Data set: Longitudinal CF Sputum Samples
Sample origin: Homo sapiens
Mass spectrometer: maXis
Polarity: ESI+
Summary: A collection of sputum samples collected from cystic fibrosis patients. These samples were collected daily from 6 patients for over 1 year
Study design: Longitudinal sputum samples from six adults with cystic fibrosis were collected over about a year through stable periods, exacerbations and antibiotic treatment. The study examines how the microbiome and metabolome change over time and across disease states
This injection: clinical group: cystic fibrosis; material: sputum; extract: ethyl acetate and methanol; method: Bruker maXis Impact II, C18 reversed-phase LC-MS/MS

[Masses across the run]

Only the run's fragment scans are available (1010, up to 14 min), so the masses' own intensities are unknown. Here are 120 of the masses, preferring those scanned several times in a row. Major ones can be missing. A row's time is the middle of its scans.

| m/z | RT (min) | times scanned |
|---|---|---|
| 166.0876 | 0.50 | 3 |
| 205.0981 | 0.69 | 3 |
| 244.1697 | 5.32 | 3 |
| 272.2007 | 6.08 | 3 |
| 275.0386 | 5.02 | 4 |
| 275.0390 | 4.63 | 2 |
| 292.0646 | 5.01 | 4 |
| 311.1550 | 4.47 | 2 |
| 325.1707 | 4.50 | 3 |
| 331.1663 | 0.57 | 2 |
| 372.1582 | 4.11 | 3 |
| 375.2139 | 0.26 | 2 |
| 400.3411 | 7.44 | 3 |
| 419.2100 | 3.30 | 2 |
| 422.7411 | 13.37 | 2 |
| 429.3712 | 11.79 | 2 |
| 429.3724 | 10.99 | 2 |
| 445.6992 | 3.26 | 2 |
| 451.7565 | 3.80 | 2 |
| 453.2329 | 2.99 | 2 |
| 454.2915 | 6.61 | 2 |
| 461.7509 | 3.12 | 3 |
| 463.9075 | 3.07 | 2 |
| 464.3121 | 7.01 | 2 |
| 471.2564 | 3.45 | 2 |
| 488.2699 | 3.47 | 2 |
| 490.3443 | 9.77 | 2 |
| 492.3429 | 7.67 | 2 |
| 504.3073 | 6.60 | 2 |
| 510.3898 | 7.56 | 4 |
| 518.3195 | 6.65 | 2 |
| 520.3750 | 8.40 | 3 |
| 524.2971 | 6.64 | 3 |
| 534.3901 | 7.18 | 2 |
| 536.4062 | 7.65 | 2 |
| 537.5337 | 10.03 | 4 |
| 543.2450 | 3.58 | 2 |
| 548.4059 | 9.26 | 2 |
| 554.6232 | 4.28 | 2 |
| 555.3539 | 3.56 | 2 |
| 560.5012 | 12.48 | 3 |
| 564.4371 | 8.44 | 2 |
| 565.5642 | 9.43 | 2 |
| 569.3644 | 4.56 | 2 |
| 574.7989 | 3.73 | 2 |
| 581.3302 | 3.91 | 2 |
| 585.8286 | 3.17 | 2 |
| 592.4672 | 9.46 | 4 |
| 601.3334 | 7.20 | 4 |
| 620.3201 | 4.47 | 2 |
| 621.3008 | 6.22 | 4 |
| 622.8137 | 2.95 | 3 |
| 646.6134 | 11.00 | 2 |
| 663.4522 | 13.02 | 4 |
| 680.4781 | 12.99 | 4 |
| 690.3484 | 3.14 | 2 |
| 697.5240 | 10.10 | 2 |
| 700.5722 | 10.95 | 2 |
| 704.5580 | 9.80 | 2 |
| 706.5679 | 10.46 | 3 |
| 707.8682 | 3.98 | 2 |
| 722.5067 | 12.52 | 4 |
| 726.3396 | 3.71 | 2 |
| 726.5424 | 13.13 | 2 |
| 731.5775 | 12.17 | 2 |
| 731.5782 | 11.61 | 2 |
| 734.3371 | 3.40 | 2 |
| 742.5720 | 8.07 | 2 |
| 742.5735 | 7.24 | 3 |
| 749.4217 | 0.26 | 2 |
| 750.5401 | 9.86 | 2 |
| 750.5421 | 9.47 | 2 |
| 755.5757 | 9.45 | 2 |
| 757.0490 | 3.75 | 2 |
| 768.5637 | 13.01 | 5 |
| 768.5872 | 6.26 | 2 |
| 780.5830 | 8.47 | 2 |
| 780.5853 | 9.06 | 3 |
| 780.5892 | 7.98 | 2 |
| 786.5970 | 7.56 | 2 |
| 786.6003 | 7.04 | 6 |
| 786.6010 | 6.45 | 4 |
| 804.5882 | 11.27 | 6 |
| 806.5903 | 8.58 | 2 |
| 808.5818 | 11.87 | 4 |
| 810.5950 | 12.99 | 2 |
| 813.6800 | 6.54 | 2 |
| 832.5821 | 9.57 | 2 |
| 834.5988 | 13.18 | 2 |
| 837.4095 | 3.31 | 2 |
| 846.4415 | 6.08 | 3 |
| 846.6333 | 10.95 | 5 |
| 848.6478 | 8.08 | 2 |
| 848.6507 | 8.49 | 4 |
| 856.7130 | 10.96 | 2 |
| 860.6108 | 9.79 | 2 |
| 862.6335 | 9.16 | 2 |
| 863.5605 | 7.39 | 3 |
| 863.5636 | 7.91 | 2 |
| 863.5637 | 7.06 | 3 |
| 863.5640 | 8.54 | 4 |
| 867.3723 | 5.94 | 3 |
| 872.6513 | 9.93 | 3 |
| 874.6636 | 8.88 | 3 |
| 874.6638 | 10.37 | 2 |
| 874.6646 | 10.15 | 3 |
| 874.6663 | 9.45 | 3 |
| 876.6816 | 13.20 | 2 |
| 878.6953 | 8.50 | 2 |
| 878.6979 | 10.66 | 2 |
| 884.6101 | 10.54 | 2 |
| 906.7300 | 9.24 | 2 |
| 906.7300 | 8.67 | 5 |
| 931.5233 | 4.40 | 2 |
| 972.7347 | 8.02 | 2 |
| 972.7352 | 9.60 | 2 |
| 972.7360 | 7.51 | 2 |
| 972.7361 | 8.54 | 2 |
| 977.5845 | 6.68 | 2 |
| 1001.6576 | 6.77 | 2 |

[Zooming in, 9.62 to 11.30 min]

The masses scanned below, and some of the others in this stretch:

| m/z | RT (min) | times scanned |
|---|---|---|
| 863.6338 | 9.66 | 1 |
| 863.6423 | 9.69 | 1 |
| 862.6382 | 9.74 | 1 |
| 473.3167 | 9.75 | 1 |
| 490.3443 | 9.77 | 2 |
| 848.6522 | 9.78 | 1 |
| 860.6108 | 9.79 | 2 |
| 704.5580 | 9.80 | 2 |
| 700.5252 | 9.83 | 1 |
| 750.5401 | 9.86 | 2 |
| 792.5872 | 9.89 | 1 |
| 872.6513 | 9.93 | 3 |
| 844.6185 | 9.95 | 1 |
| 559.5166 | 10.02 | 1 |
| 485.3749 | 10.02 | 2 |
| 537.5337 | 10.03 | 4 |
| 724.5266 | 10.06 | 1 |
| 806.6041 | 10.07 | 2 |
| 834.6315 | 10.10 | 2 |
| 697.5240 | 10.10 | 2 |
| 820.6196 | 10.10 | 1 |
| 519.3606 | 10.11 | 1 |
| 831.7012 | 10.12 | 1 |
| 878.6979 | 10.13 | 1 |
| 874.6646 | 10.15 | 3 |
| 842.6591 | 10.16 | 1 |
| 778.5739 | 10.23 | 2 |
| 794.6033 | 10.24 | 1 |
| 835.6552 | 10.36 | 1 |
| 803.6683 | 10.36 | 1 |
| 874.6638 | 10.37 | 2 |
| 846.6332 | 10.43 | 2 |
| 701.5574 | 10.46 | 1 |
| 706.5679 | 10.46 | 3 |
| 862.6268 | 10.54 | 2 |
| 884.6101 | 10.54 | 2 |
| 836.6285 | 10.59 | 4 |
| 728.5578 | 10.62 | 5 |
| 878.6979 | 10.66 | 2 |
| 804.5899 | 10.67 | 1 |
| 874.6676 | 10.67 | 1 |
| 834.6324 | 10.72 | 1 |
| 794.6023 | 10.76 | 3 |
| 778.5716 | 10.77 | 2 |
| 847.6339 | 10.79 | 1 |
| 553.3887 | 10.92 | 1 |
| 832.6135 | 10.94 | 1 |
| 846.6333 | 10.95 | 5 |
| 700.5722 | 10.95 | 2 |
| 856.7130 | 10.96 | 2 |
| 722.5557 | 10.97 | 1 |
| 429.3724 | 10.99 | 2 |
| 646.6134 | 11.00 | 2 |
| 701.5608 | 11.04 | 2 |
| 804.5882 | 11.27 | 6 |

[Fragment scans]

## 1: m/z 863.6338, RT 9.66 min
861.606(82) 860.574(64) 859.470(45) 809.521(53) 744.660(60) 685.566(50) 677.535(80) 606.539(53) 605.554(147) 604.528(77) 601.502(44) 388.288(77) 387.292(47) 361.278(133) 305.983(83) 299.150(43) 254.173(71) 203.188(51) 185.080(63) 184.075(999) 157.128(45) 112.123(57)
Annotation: A weak lead: PC 42:6, C50H88NO8P, [M+H]+. What was isolated is the M+1 isotope of that ion.

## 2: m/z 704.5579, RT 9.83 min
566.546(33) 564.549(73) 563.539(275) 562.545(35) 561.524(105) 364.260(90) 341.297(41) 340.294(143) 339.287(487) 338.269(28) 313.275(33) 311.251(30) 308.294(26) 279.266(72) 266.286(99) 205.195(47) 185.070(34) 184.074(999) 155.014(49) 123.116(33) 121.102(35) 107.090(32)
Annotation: Tentative composition C39H79NO7P+. Likely class: Glycerophospholipids.
Peak formulas, by exact mass: m/z 563.539 C37H71O3+ (loss of C2H8NO4P); m/z 561.524 C37H69O3+; m/z 339.287 C21H39O3+; m/z 279.266 C19H35O+; m/z 266.286 C18H36N+; m/z 205.195 C15H25+

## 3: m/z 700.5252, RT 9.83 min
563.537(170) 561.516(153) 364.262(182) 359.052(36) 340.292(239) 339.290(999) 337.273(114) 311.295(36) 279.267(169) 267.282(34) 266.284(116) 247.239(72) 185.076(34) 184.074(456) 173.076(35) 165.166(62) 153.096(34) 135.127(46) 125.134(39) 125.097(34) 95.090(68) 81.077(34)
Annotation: Tentative composition C39H75NO7P+. Likely class: Glycerophospholipids.
Peak formulas, by exact mass: m/z 563.537 C37H71O3+ (loss of C2H4NO4P); m/z 339.290 C21H39O3+; m/z 337.273 C21H37O3+; m/z 279.267 C19H35O+; m/z 266.284 C18H36N+; m/z 247.239 C18H31+

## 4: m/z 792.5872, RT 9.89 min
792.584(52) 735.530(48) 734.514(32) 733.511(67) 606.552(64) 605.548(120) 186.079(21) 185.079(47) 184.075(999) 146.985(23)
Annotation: Tentative composition C46H83NO7P+. A better scan would help confirm this.
Peak formulas, by exact mass: m/z 792.584 C46H83NO7P+ precursor; m/z 735.530 C43H76O7P+ (loss of C3H7N); m/z 733.511 C43H74O7P+ (loss of C3H9N); m/z 606.552 C35H77NO4P+ (loss of C11H6O3); m/z 605.548 C39H73O4+ (loss of C7H10NO3P)

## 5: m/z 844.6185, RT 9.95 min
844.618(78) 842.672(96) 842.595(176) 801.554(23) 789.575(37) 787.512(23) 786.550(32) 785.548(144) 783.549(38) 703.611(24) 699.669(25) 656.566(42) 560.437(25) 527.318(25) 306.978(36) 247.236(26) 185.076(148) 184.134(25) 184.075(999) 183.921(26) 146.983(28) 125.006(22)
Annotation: Tentative composition C48H88NNaO7P+.
Peak formulas, by exact mass: m/z 844.618 C48H88NNaO7P+ precursor; m/z 785.548 C45H79NaO7P+ (loss of C3H9N)

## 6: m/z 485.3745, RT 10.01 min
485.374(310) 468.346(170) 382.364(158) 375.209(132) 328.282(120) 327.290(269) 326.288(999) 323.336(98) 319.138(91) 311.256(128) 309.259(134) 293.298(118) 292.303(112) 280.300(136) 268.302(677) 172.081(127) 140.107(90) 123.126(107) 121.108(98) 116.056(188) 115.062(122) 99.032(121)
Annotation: Likely formula C27H52N2O3S ([M+H]+, ion C27H53N2O3S+). Likely class: Carboxylic acids and derivatives. A better scan would help confirm this.
Peak formulas, by exact mass: m/z 485.374 C27H53N2O3S+ precursor; m/z 468.346 C27H50NO3S+ (loss of NH3); m/z 382.364 C24H48NO2+ (loss of C3H5NOS); m/z 328.282 C19H38NO3+ (loss of C8H15NS); m/z 326.288 C20H40NS+ (loss of C7H13NO3); m/z 311.256 C19H35O3+ (loss of C8H18N2S); m/z 309.259 C20H37S+ (loss of C7H16N2O3); m/z 293.298 C19H37N2+ (loss of C8H16O3S); m/z 280.300 C19H38N+; m/z 268.302 C18H38N+; m/z 140.107 C8H14NO+

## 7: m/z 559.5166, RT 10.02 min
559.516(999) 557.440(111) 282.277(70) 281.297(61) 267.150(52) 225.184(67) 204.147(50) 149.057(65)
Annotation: Ion formula C34H68N2NaO2+; adduct and structure open. Likely class: Fatty Acyls. Another ion of the same compound would help confirm this.
Peak formulas, by exact mass: m/z 559.516 C34H68N2NaO2+ precursor; m/z 282.277 C18H36NO+; m/z 281.297 C18H37N2+; m/z 149.057 C7H10NaO2+

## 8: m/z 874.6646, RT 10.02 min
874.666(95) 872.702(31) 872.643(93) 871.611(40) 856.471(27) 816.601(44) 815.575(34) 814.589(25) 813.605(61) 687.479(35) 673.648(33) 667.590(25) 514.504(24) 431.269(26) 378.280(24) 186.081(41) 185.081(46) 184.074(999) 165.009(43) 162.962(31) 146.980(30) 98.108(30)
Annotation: A weak lead: PC O-44:7, C52H92NO7P, [M+H]+. A better scan would help confirm this.
Peak formulas, by exact mass: m/z 874.666 C52H93NO7P+ precursor; m/z 185.081 C9H13O4+

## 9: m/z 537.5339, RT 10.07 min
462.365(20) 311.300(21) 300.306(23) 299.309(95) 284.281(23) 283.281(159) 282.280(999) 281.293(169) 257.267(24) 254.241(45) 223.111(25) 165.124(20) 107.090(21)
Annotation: [M+H]+ of C34H68N2O2; a weak lead is N-[2-(hexadecanoylamino)ethyl]hexadecanamide, CCCCCCCCCCCCCCCC(=O)NCCNC(=O)CCCCCCCCCCCCCCC or something close to it. Likely class: Fatty Acyls. A better scan would help confirm this.
Peak formulas, by exact mass: m/z 282.280 C18H36NO+; m/z 281.293 C18H37N2+

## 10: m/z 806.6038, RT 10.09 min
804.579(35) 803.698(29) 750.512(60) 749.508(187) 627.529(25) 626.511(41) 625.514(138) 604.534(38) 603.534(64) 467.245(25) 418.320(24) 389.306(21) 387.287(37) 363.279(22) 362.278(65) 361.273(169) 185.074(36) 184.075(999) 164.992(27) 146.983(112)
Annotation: Tentative composition C47H85NO7P+. A better scan would help confirm this.
Peak formulas, by exact mass: m/z 603.534 C39H71O4+; m/z 361.273 C23H37O3+; m/z 146.983 C4H4O4P+

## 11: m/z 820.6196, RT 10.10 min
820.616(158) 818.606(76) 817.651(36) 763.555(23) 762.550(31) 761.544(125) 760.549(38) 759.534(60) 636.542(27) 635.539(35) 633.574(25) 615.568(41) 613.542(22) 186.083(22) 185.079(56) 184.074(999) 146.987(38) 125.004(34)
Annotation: A weak lead: PC O-40:6, C48H86NO7P, [M+H]+. A better scan would help confirm this.
Peak formulas, by exact mass: m/z 820.616 C48H87NO7P+ precursor; m/z 761.544 C45H78O7P+ (loss of C3H9N)

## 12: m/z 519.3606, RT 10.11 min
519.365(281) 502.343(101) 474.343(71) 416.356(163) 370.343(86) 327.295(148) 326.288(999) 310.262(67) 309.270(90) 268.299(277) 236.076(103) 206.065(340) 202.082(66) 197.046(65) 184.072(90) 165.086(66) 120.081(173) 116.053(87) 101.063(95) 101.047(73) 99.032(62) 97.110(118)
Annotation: Likely formula C30H50N2O3S ([M+H]+, ion C30H51N2O3S+). Likely class: Carboxylic acids and derivatives. A better scan would help confirm this.
Peak formulas, by exact mass: m/z 519.365 C30H51N2O3S+ precursor; m/z 474.343 C29H48NO2S+ (loss of CH3NO); m/z 326.288 C20H40NS+ (loss of C10H11NO3); m/z 268.299 C18H38N+; m/z 236.076 C12H14NO2S+; m/z 206.065 C11H12NOS+; m/z 120.081 C8H10N+; m/z 116.053 C5H10NS+
Possible structures for C30H50N2O3S [M+H]+ (probability): CCCCCCCCC=CCCCCCCCCNC(CS)C(=O)NC(Cc1ccccc1)C(=O)O (in silico), p=19%; other, p=81%

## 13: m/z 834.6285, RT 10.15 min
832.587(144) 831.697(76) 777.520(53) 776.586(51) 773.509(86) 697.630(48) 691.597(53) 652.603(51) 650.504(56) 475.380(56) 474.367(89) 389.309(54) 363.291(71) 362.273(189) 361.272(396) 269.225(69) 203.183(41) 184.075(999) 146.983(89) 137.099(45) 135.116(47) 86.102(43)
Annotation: Tentative composition C49H89NO7P+.
Peak formulas, by exact mass: m/z 776.586 C46H83NO6P+ (loss of C3H6O); m/z 652.603 C44H78NO2+ (loss of C5H11O5P); m/z 475.380 C30H51O4+; m/z 474.367 C26H53NO4P+; m/z 361.272 C23H37O3+; m/z 269.225 C20H29+; m/z 146.983 C4H4O4P+; m/z 135.116 C10H15+

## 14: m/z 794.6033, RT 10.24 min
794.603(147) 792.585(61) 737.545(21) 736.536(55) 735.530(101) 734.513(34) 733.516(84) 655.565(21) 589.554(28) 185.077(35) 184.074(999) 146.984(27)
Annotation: Likely formula C46H84NO7P ([M+H]+, ion C46H85NO7P+). Likely class: Glycerophospholipids. A better scan would help confirm this.
Peak formulas, by exact mass: m/z 794.603 C46H85NO7P+ precursor; m/z 735.530 C43H76O7P+ (loss of C3H9N)

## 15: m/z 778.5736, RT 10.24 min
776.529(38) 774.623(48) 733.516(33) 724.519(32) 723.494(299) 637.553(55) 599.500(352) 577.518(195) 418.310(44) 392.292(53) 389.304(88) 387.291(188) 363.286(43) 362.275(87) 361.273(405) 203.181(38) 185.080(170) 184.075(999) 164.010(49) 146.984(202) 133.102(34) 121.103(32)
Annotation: Tentative composition C45H81NO7P+.
Peak formulas, by exact mass: m/z 637.553 C43H73O3+ (loss of C2H8NO4P); m/z 577.518 C37H69O4+; m/z 389.304 C25H41O3+; m/z 387.291 C25H39O3+; m/z 363.286 C23H39O3+; m/z 361.273 C23H37O3+; m/z 164.010 C4H7NO4P+; m/z 146.984 C4H4O4P+

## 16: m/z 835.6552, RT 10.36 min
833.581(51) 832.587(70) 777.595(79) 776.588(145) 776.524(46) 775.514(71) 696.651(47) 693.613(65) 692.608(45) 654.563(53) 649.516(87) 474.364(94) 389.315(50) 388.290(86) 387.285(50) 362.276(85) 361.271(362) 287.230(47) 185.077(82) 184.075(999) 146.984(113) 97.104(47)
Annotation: A weak lead: PS O-39:1, C45H88NO9P, [M+NH4]+.
Peak formulas, by exact mass: m/z 777.595 C43H86O9P+ (loss of C2H6N2); m/z 696.651 C43H86NO5+ (loss of C2H6NO4P); m/z 287.230 C15H31N2O3+; m/z 146.984 C4H4O4P+

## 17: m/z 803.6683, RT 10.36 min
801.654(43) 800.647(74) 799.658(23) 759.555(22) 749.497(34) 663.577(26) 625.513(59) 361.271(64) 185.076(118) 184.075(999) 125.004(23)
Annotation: Likely the lipid PC O-38:1 (C46H92NO7P, [M+H]+). What was isolated is the M+1 isotope of that ion.

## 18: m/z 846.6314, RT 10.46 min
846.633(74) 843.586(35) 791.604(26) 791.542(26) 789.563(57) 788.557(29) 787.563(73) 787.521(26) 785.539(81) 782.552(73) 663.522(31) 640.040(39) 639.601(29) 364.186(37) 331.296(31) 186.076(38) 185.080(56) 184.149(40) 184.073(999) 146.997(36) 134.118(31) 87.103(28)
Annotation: A weak lead: PC O-42:7, C50H88NO7P, [M+H]+. A better scan would help confirm this.
Peak formulas, by exact mass: m/z 846.633 C50H89NO7P+ precursor; m/z 787.563 C47H80O7P+ (loss of C3H9N); m/z 185.080 C9H13O4+

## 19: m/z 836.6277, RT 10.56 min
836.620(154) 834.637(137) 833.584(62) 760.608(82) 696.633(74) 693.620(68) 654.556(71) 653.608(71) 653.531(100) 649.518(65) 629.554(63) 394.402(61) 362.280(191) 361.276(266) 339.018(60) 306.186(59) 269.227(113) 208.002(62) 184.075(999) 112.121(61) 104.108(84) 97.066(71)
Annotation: By mass alone: 104.108 C5H14NO+, 97.066 C6H9O+.

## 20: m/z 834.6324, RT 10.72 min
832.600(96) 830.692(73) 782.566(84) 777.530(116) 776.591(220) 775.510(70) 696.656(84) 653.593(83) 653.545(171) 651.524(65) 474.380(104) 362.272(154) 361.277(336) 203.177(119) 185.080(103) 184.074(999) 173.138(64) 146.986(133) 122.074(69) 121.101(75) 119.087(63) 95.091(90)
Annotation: Tentative composition C49H89NO7P+. A better scan would help confirm this.
Peak formulas, by exact mass: m/z 776.591 C46H83NO6P+ (loss of C3H6O); m/z 203.177 C15H23+; m/z 121.101 C9H13+; m/z 119.087 C9H11+

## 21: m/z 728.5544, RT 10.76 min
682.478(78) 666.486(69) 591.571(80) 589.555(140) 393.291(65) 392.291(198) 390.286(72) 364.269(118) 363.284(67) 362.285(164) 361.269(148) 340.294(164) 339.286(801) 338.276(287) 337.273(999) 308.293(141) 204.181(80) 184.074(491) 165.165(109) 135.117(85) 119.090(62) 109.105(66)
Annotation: Likely formula C41H78NO7P ([M+H]+, ion C41H79NO7P+). Likely class: Glycerophospholipids.
Peak formulas, by exact mass: m/z 666.486 C38H69NO6P+; m/z 591.571 C39H75O3+ (loss of C2H4NO4P); m/z 589.555 C39H73O3+ (loss of C2H6NO4P); m/z 363.284 C23H39O3+; m/z 361.269 C23H37O3+; m/z 339.286 C21H39O3+; m/z 337.273 C21H37O3+; m/z 308.293 C20H38NO+; m/z 165.165 C12H21+; m/z 135.117 C10H15+

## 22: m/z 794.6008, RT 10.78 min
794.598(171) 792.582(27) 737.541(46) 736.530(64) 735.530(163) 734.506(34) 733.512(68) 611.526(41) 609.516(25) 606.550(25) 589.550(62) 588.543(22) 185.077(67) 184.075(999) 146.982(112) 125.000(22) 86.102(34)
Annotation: A weak lead: PC O-38:5, C46H84NO7P, [M+H]+. A better scan would help confirm this.
Peak formulas, by exact mass: m/z 794.598 C46H85NO7P+ precursor; m/z 737.541 C43H78O7P+ (loss of C3H7N); m/z 736.530 C42H75NO7P+ (loss of C4H10); m/z 735.530 C43H76O7P+ (loss of C3H9N); m/z 146.982 C4H4O4P+

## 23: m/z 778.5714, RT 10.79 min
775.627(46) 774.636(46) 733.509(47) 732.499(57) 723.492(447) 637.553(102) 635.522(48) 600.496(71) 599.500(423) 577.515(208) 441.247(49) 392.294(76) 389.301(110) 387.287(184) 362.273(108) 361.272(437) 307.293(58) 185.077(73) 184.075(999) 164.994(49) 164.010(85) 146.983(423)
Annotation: Tentative composition C45H81NO7P+.
Peak formulas, by exact mass: m/z 733.509 C43H74O7P+ (loss of C2H7N); m/z 637.553 C43H73O3+ (loss of C2H8NO4P); m/z 600.496 C38H66NO4+ (loss of C7H15O3P); m/z 389.301 C25H41O3+; m/z 387.287 C25H39O3+; m/z 361.272 C23H37O3+; m/z 164.994 C4H6O5P+; m/z 164.010 C4H7NO4P+; m/z 146.983 C4H4O4P+

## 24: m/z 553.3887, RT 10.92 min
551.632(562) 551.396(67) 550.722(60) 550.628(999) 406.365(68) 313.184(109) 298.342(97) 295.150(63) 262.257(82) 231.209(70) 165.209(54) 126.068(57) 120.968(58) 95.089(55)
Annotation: Tentative composition C30H58NaO5S+. A better scan would help confirm this. Much of the strong signal is not assigned to this ion.

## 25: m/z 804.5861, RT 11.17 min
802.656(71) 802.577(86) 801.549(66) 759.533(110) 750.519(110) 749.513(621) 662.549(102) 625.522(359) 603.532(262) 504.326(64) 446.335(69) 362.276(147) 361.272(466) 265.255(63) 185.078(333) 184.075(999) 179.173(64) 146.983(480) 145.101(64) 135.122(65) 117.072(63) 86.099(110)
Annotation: Tentative composition C47H83NO7P+.
Peak formulas, by exact mass: m/z 759.533 C45H76O7P+ (loss of C2H7N); m/z 603.532 C39H71O4+; m/z 446.335 C24H49NO4P+; m/z 361.272 C23H37O3+; m/z 265.255 C18H33O+; m/z 146.983 C4H4O4P+; m/z 145.101 C11H13+

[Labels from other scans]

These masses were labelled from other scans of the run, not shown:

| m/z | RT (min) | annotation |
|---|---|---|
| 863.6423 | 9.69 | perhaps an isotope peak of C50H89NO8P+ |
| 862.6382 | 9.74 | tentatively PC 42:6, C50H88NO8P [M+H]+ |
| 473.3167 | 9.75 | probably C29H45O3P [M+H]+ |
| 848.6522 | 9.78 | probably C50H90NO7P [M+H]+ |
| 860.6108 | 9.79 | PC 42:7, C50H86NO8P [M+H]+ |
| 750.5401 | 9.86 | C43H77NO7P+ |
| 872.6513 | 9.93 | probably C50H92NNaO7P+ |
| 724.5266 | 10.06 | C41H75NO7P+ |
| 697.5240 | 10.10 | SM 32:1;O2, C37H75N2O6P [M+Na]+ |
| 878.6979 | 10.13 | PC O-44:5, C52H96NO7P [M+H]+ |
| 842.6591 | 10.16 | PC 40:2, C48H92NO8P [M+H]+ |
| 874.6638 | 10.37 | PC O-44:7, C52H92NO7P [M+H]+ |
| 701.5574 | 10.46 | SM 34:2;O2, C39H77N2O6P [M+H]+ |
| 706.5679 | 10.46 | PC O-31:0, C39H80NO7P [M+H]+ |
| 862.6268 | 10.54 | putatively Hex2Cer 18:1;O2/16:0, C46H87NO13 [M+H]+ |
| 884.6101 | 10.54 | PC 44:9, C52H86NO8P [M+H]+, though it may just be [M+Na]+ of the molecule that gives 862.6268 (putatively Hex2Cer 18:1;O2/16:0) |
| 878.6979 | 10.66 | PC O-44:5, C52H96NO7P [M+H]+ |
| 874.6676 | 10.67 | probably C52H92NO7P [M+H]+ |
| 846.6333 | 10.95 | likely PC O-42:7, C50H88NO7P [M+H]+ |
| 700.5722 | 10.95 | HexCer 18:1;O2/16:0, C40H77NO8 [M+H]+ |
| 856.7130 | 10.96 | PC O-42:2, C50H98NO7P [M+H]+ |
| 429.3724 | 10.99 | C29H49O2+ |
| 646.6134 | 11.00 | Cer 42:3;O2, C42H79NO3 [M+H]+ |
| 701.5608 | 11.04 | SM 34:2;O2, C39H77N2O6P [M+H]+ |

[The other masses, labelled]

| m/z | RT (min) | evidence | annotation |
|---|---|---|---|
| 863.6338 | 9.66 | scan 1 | perhaps an isotope peak of C50H89NO8P+ |
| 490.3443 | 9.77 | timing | probably [M+NH4]+ of the molecule that gives 473.3167 (C29H45O3P) |
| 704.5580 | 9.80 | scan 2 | tentatively C39H79NO7P+ |
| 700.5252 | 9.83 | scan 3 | tentatively C39H75NO7P+ |
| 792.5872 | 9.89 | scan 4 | tentatively C46H83NO7P+ |
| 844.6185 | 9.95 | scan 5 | tentatively C48H88NNaO7P+ |
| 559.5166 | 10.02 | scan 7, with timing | probably [M+Na]+ of the molecule that gives 537.5337 (tentatively N-[2-(hexadecanoylamino)ethyl]hexadecanamide or an isomer), usually a lab contaminant |
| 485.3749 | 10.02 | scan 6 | probably C27H52N2O3S [M+H]+ |
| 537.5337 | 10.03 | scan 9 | tentatively N-[2-(hexadecanoylamino)ethyl]hexadecanamide or an isomer, C34H68N2O2 [M+H]+, usually a lab contaminant |
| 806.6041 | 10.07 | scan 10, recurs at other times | tentatively C47H85NO7P+ (perhaps background, or a peak's tail) |
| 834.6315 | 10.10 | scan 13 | tentatively C49H89NO7P+ |
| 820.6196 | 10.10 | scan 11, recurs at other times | tentatively PC O-40:6, C48H86NO7P [M+H]+ (perhaps background, or a peak's tail) |
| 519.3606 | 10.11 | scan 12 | probably C30H50N2O3S [M+H]+ |
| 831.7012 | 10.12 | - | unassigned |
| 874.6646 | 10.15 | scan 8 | tentatively PC O-44:7, C52H92NO7P [M+H]+ |
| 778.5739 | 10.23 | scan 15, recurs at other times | tentatively C45H81NO7P+ (perhaps background, or a peak's tail) |
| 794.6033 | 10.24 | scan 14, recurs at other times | probably C46H84NO7P [M+H]+ (perhaps background, or a peak's tail) |
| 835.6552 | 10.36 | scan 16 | tentatively PS O-39:1, C45H88NO9P [M+NH4]+ |
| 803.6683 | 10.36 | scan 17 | perhaps an isotope peak of C46H93NO7P+ |
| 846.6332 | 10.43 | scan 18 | tentatively PC O-42:7, C50H88NO7P [M+H]+ |
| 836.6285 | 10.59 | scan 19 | unassigned |
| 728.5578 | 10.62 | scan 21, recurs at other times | probably C41H78NO7P [M+H]+ (perhaps background, or a peak's tail) |
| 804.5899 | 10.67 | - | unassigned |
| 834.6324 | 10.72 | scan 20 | tentatively C49H89NO7P+ |
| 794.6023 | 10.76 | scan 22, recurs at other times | tentatively PC O-38:5, C46H84NO7P [M+H]+ (perhaps background, or a peak's tail) |
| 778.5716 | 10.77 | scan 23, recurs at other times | tentatively C45H81NO7P+ (perhaps background, or a peak's tail) |
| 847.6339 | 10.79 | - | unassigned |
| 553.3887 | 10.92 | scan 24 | tentatively C30H58NaO5S+ (the spectrum may be mixed) |
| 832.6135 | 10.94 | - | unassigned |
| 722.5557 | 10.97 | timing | probably [M+Na]+ of the molecule that gives 700.5722 (HexCer 18:1;O2/16:0) |
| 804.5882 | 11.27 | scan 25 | tentatively C47H83NO7P+ |

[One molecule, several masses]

- At 9.75 min, 2 masses probably come from one molecule, C29H45O3P: 473.3167 [M+H]+ and 490.3443 [M+NH4]+.
- At 10.03 min, 2 masses probably come from one molecule, tentatively N-[2-(hexadecanoylamino)ethyl]hexadecanamide or an isomer (C34H68N2O2), usually a lab contaminant: 537.5337 [M+H]+ and 559.5166 [M+Na]+.
- At 10.95 min, 2 masses probably come from one molecule, HexCer 18:1;O2/16:0 (C40H77NO8): 700.5722 [M+H]+ and 722.5557 [M+Na]+.